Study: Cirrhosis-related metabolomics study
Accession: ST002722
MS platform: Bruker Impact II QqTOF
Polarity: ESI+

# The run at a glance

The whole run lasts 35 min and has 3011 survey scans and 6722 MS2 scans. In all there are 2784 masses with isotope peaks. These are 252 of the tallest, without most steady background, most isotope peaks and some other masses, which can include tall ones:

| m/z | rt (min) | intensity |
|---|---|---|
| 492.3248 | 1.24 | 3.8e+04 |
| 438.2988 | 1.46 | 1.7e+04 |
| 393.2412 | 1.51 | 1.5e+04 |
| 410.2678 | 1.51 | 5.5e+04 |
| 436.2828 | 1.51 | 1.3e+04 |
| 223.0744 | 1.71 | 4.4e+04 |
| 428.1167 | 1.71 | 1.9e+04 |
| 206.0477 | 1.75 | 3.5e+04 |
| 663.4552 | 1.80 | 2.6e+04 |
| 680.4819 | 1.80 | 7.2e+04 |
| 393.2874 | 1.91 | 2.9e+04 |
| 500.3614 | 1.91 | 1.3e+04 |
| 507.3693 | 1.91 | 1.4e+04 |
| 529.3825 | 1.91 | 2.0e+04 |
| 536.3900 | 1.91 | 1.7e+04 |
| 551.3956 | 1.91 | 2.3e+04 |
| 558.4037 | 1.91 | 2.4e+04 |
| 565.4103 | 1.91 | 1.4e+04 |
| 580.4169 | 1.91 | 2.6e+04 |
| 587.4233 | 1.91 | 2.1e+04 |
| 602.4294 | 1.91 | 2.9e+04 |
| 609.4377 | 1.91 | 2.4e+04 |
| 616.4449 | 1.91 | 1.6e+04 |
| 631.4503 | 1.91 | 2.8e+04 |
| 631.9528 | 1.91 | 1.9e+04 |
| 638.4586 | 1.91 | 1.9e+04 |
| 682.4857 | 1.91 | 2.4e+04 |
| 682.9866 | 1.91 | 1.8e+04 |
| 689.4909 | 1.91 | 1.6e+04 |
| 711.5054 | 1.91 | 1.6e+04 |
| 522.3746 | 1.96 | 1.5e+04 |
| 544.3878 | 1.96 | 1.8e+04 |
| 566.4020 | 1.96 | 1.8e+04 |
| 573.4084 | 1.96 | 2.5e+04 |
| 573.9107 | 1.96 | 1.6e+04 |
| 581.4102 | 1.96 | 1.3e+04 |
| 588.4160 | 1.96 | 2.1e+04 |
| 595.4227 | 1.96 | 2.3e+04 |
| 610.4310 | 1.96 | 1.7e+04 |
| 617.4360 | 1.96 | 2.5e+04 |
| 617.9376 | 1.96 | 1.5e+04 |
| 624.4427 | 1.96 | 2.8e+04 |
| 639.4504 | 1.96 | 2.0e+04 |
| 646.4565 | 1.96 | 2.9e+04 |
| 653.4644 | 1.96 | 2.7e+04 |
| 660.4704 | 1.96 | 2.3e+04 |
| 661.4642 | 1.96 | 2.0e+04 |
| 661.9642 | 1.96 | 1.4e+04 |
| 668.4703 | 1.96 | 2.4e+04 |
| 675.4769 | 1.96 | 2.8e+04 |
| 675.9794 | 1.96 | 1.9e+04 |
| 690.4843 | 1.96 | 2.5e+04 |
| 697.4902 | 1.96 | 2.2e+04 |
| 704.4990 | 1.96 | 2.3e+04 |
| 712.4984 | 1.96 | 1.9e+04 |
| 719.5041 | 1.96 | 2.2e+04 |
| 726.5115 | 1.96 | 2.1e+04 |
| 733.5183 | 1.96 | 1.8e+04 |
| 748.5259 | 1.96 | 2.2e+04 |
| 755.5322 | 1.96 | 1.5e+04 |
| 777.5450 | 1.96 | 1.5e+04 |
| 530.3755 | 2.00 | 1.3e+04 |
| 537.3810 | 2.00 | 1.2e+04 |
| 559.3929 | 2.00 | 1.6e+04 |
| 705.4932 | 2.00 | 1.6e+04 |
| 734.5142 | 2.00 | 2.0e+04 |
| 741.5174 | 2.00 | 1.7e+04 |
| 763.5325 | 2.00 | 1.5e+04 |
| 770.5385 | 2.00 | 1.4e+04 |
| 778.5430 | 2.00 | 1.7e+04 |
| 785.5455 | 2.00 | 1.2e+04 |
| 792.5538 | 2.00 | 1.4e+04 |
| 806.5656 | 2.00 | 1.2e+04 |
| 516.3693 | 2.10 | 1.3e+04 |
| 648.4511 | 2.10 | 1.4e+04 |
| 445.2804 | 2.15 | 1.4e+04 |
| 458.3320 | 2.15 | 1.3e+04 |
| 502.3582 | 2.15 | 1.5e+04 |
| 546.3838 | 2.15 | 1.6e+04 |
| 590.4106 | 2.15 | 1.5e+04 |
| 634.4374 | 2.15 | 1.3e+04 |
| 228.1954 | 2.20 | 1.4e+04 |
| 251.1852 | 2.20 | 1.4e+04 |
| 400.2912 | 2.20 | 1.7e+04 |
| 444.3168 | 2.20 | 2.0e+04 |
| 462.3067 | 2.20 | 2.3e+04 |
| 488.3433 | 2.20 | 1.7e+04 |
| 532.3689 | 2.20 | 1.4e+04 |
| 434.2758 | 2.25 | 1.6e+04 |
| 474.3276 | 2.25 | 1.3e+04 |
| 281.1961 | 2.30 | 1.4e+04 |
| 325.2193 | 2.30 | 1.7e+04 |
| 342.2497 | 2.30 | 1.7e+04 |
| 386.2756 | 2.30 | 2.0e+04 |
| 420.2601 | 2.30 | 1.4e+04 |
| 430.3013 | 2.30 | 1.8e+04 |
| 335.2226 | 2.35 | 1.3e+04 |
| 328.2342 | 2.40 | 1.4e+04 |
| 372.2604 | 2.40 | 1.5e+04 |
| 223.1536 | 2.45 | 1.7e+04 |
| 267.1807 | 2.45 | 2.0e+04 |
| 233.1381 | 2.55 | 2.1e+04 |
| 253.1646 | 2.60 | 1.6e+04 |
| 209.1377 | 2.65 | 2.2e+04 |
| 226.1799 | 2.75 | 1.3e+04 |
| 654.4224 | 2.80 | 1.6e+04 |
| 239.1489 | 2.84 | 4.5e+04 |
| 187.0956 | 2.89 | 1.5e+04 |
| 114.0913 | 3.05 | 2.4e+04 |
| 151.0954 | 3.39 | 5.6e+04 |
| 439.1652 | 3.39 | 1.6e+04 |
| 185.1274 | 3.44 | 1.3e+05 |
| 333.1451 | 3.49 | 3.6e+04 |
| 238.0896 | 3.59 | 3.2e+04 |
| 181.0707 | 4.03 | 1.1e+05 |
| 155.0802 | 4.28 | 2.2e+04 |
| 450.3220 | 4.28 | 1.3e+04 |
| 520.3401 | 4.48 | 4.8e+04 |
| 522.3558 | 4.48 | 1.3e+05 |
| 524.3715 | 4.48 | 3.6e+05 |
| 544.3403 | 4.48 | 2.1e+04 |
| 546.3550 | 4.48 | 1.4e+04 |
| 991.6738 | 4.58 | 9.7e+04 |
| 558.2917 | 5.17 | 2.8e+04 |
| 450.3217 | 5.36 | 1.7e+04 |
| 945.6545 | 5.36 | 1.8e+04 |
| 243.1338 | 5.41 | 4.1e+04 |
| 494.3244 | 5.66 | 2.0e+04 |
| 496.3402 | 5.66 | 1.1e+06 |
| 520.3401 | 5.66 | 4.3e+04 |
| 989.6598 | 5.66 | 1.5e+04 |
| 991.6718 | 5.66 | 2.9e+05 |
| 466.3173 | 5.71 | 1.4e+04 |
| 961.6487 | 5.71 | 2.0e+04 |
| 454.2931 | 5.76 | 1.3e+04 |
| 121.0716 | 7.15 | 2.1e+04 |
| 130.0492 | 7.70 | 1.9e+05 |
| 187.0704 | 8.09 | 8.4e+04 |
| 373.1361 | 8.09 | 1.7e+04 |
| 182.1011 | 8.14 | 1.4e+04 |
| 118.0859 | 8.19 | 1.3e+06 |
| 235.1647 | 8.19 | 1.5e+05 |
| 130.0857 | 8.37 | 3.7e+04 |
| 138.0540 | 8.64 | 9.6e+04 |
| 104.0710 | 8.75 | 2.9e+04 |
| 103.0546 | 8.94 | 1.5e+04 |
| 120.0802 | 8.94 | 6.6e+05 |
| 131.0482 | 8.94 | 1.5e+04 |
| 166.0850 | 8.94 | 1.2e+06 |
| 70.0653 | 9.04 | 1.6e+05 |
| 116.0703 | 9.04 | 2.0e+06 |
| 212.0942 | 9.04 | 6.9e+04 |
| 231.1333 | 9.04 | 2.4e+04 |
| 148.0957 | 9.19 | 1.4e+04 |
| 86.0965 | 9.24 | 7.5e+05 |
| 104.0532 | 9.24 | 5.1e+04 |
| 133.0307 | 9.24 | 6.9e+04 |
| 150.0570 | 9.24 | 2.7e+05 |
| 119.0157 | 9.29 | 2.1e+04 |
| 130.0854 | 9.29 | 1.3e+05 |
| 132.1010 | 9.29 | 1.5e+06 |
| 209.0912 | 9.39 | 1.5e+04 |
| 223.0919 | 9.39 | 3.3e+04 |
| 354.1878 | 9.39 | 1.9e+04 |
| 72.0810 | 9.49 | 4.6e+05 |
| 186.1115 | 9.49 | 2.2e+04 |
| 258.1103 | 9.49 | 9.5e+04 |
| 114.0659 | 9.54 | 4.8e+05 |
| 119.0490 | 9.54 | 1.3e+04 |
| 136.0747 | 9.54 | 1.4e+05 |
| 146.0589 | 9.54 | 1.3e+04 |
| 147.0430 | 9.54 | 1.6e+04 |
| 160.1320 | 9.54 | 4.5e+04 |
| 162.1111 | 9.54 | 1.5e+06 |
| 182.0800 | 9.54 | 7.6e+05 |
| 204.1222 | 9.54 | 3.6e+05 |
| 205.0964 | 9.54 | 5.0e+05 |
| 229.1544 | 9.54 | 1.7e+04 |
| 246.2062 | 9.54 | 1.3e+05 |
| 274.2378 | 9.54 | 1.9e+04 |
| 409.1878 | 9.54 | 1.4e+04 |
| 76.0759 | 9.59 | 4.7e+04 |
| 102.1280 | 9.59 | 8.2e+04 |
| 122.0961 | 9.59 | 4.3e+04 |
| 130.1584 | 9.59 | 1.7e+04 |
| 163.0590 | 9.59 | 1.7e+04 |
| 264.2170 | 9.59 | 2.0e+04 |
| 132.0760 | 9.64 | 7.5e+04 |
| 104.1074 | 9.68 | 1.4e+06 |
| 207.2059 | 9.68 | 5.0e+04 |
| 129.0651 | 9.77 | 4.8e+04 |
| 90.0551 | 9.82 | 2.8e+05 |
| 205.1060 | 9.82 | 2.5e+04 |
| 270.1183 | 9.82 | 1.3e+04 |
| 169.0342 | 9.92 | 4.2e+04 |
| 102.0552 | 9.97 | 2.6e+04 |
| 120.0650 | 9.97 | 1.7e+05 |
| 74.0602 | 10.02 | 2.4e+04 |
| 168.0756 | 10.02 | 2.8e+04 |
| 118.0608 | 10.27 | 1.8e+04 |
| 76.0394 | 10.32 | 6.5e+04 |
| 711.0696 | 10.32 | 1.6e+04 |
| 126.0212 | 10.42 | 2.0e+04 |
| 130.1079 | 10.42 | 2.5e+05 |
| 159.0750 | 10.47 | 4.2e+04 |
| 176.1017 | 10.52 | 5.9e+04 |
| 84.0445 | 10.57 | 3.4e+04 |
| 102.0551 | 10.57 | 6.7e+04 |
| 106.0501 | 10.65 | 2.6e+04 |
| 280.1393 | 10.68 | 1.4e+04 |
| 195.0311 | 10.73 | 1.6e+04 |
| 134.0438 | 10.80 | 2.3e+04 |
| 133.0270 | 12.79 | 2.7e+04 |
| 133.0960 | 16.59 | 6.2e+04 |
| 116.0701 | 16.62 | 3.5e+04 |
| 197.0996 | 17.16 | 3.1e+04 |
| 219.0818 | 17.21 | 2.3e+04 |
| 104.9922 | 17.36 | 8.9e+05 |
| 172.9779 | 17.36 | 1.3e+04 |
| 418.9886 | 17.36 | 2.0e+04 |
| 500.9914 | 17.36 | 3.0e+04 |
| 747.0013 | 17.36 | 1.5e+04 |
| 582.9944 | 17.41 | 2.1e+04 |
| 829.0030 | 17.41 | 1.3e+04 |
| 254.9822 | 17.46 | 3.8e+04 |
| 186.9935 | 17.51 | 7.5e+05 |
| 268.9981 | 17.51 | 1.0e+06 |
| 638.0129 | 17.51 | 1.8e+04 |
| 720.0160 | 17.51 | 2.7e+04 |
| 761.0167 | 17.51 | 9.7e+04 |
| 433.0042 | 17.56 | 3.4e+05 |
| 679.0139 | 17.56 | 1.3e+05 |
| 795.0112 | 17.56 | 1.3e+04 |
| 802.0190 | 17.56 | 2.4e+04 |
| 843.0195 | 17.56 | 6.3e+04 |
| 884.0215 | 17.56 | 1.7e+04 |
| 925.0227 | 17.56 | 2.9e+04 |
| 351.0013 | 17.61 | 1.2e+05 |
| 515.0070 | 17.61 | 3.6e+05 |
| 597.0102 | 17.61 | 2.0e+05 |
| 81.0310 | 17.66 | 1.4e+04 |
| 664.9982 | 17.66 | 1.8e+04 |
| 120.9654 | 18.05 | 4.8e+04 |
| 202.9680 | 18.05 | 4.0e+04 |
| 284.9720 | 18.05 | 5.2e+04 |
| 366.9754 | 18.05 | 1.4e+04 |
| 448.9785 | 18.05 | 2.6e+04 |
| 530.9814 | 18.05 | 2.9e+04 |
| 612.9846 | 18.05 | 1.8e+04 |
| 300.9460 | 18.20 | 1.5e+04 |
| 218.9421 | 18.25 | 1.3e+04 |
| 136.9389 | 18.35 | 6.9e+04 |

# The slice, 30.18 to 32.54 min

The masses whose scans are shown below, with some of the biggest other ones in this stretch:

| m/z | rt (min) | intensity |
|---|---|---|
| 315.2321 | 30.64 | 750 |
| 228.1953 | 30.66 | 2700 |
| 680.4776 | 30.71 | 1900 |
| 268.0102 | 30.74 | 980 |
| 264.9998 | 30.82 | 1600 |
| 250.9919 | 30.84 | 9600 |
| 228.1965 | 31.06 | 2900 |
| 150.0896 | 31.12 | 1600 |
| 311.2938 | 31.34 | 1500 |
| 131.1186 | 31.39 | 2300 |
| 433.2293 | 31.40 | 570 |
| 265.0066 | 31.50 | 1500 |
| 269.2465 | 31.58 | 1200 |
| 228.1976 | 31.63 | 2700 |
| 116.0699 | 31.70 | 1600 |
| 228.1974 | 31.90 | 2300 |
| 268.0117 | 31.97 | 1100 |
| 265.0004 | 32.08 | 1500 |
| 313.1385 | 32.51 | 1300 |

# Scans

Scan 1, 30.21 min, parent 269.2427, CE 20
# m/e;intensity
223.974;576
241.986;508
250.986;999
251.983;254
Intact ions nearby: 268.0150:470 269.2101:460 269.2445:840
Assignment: Reads as inorganic or metal-containing ion. This scan alone may not settle the call. Estimated probability 0.77.

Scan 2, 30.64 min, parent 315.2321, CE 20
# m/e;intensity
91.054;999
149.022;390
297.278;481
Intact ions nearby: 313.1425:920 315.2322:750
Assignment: Best ion formula, uncertain: C21H31O2+. Estimated probability 0.81.
Peak formulas, by exact mass:
91.054 = C7H7+

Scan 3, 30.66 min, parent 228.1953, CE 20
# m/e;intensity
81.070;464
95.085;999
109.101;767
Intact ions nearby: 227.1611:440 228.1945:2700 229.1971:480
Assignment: The ion is C13H26NO2+. Estimated probability 1.00.
Peak formulas, by exact mass:
81.070 = C6H9+
95.085 = C7H11+
109.101 = C8H13+

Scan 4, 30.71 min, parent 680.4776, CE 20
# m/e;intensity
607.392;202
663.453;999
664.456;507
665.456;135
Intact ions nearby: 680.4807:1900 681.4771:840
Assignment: Best ion formula, uncertain: C42H67NO4P+. The call may need more than this one scan. Estimated probability 0.58.
Peak formulas, by exact mass:
607.392 = C38H56O4P+
663.453 = C42H64O4P+
664.456 = C41H63NO4P+

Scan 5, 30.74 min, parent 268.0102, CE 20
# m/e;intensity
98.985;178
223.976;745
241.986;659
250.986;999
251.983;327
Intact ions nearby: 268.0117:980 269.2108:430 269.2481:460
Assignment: Reads as inorganic or metal-containing ion. Estimated probability 0.80.

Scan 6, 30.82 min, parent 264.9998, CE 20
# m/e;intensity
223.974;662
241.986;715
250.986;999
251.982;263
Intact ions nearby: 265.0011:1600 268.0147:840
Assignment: Reads as inorganic or metal-containing ion. Estimated probability 0.80.

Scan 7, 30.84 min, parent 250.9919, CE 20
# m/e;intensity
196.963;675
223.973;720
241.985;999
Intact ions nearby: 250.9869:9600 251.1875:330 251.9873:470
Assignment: Reads as inorganic or metal-containing ion. This scan alone may not settle the call. Estimated probability 0.59.

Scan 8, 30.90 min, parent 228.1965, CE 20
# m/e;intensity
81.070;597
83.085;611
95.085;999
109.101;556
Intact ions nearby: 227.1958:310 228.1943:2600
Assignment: The ion is C13H26NO2+. This scan alone may not settle the call. Estimated probability 0.98.
Peak formulas, by exact mass:
81.070 = C6H9+
83.085 = C6H11+
95.085 = C7H11+
109.101 = C8H13+

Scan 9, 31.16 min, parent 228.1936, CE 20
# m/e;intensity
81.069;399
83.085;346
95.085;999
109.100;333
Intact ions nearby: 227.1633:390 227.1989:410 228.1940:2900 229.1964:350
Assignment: The ion is C13H26NO2+. This scan alone may not settle the call. Estimated probability 0.98.
Peak formulas, by exact mass:
81.069 = C6H9+
83.085 = C6H11+
95.085 = C7H11+
109.100 = C8H13+

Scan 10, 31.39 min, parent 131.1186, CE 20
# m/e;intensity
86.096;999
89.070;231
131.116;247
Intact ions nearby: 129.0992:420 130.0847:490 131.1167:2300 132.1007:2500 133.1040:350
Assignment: C6H15N2O+; most likely C6H14N2O as [M+H]+. No structure assigned. This scan alone may not settle the call. Estimated probability 0.81.
Chance of each structure for C6H14N2O [M+H]+:
2-(ethylamino)butanamide, CCNC(CC)C(N)=O, p=0.07
2-[ethyl(methyl)amino]propanamide, CCN(C)C(C)C(N)=O, p=0.06
isoleucinamide, CCC(C)C(N)C(N)=O, p=0.06
CC(C)CC(N)C(N)=O, p=0.04
not listed, p=0.77
Peak formulas, by exact mass:
86.096 = C5H12N+
89.070 = C3H9N2O+
131.116 = precursor

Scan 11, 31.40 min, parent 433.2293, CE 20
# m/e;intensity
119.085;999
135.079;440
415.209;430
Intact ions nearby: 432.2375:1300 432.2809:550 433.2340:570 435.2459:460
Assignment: A weak lead: LPA 16:0, C19H39O7P, [M+Na]+. Another ion of the same compound would help confirm this. Estimated probability 0.66.

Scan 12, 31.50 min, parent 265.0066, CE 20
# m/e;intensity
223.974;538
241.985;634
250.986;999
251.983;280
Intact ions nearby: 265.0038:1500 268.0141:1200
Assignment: Reads as inorganic or metal-containing ion. Estimated probability 0.80.

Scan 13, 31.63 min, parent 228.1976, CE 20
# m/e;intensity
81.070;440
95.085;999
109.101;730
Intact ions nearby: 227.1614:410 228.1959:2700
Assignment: The ion is C13H26NO2+. This scan alone may not settle the call. Estimated probability 0.98.
Peak formulas, by exact mass:
81.070 = C6H9+
95.085 = C7H11+
109.101 = C8H13+

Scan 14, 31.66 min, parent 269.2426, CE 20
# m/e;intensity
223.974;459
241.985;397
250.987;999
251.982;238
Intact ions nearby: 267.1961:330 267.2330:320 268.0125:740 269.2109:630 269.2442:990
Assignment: Reads as inorganic or metal-containing ion. This scan alone may not settle the call. Estimated probability 0.78.

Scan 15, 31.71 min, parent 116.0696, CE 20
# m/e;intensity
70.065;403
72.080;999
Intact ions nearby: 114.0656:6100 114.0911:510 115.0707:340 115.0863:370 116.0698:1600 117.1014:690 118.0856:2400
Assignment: C5H10NO2+; most likely C5H9NO2 as [M+H]+. No structure assigned. Estimated probability 0.95.
Chance of each structure for C5H9NO2 [M+H]+:
Proline, O=C(O)C1CCCN1, p=0.14
3,5-dimethyl-1,3-oxazolidin-2-one, CC1CN(C)C(=O)O1, p=0.05
not listed, p=0.81
Peak formulas, by exact mass:
70.065 = C4H8N+
72.080 = C4H10N+

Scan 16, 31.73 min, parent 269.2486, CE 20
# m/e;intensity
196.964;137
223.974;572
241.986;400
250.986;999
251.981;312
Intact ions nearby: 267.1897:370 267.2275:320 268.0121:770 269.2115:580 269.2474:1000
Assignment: Reads as inorganic or metal-containing ion. Estimated probability 0.80.

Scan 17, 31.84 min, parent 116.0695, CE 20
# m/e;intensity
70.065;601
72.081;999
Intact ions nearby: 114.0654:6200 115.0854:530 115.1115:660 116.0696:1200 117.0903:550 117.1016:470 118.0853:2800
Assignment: C5H10NO2+; most likely C5H9NO2 as [M+H]+. No structure assigned. Estimated probability 0.95.
Chance of each structure for C5H9NO2 [M+H]+:
Proline, O=C(O)C1CCCN1, p=0.14
3,5-dimethyl-1,3-oxazolidin-2-one, CC1CN(C)C(=O)O1, p=0.05
not listed, p=0.81
Peak formulas, by exact mass:
70.065 = C4H8N+
72.081 = C4H10N+

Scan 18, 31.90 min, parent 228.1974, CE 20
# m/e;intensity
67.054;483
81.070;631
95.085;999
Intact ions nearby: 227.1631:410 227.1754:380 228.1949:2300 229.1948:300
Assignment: The ion is C13H26NO2+. This scan alone may not settle the call. Estimated probability 0.97.
Peak formulas, by exact mass:
67.054 = C5H7+
81.070 = C6H9+
95.085 = C7H11+

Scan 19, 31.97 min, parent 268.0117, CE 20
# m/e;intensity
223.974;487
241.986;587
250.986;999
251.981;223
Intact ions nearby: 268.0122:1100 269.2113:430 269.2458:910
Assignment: Reads as inorganic or metal-containing ion. Estimated probability 0.80.

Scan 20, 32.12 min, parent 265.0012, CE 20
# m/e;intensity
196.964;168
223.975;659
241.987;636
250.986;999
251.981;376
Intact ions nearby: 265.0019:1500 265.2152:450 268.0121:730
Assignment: Reads as inorganic or metal-containing ion. Estimated probability 0.80.

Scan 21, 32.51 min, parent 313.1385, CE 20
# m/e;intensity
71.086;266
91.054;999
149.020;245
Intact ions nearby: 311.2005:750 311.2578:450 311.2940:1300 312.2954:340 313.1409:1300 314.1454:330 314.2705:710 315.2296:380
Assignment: Tentatively Benzyl butyl phthalate, CCCCOC(=O)c1ccccc1C(=O)OCc1ccccc1 or a related isomer (C19H20O4, [M+H]+). Estimated probability 0.54. Class: Benzene and substituted derivatives.
Peak formulas, by exact mass:
71.086 = C5H11+
91.054 = C7H7+

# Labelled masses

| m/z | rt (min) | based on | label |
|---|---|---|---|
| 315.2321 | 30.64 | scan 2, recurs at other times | tentatively C21H31O2+ (perhaps background, or a peak's tail) |
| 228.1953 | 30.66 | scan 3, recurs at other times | C13H26NO2+ (perhaps background, or a peak's tail) |
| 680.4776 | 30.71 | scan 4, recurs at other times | tentatively C42H67NO4P+ (perhaps background, or a peak's tail) |
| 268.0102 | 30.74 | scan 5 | probably an inorganic or metal-containing ion |
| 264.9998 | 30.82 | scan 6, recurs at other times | probably an inorganic or metal-containing ion (perhaps background, or a peak's tail) |
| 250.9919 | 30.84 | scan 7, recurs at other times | probably an inorganic or metal-containing ion (perhaps background, or a peak's tail) |
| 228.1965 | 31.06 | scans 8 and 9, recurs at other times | probably C13H26NO2+ (perhaps background, or a peak's tail) |
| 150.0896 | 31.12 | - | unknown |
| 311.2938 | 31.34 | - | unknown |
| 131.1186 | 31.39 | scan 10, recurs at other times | probably C6H14N2O [M+H]+ (perhaps background, or a peak's tail) |
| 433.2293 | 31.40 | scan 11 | tentatively LPA 16:0, C19H39O7P [M+Na]+ |
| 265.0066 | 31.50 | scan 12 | probably an inorganic or metal-containing ion |
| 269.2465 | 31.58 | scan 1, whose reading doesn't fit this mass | unknown |
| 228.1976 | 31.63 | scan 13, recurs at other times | probably C13H26NO2+ (perhaps background, or a peak's tail) |
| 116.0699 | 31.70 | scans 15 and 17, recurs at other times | probably C5H9NO2 [M+H]+ (perhaps background, or a peak's tail) |
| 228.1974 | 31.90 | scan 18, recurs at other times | probably C13H26NO2+ (perhaps background, or a peak's tail) |
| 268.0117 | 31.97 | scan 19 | probably an inorganic or metal-containing ion |
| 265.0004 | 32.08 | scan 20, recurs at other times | probably an inorganic or metal-containing ion (perhaps background, or a peak's tail) |
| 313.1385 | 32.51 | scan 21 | tentatively Benzyl butyl phthalate or an isomer, C19H20O4 [M+H]+, usually a lab contaminant |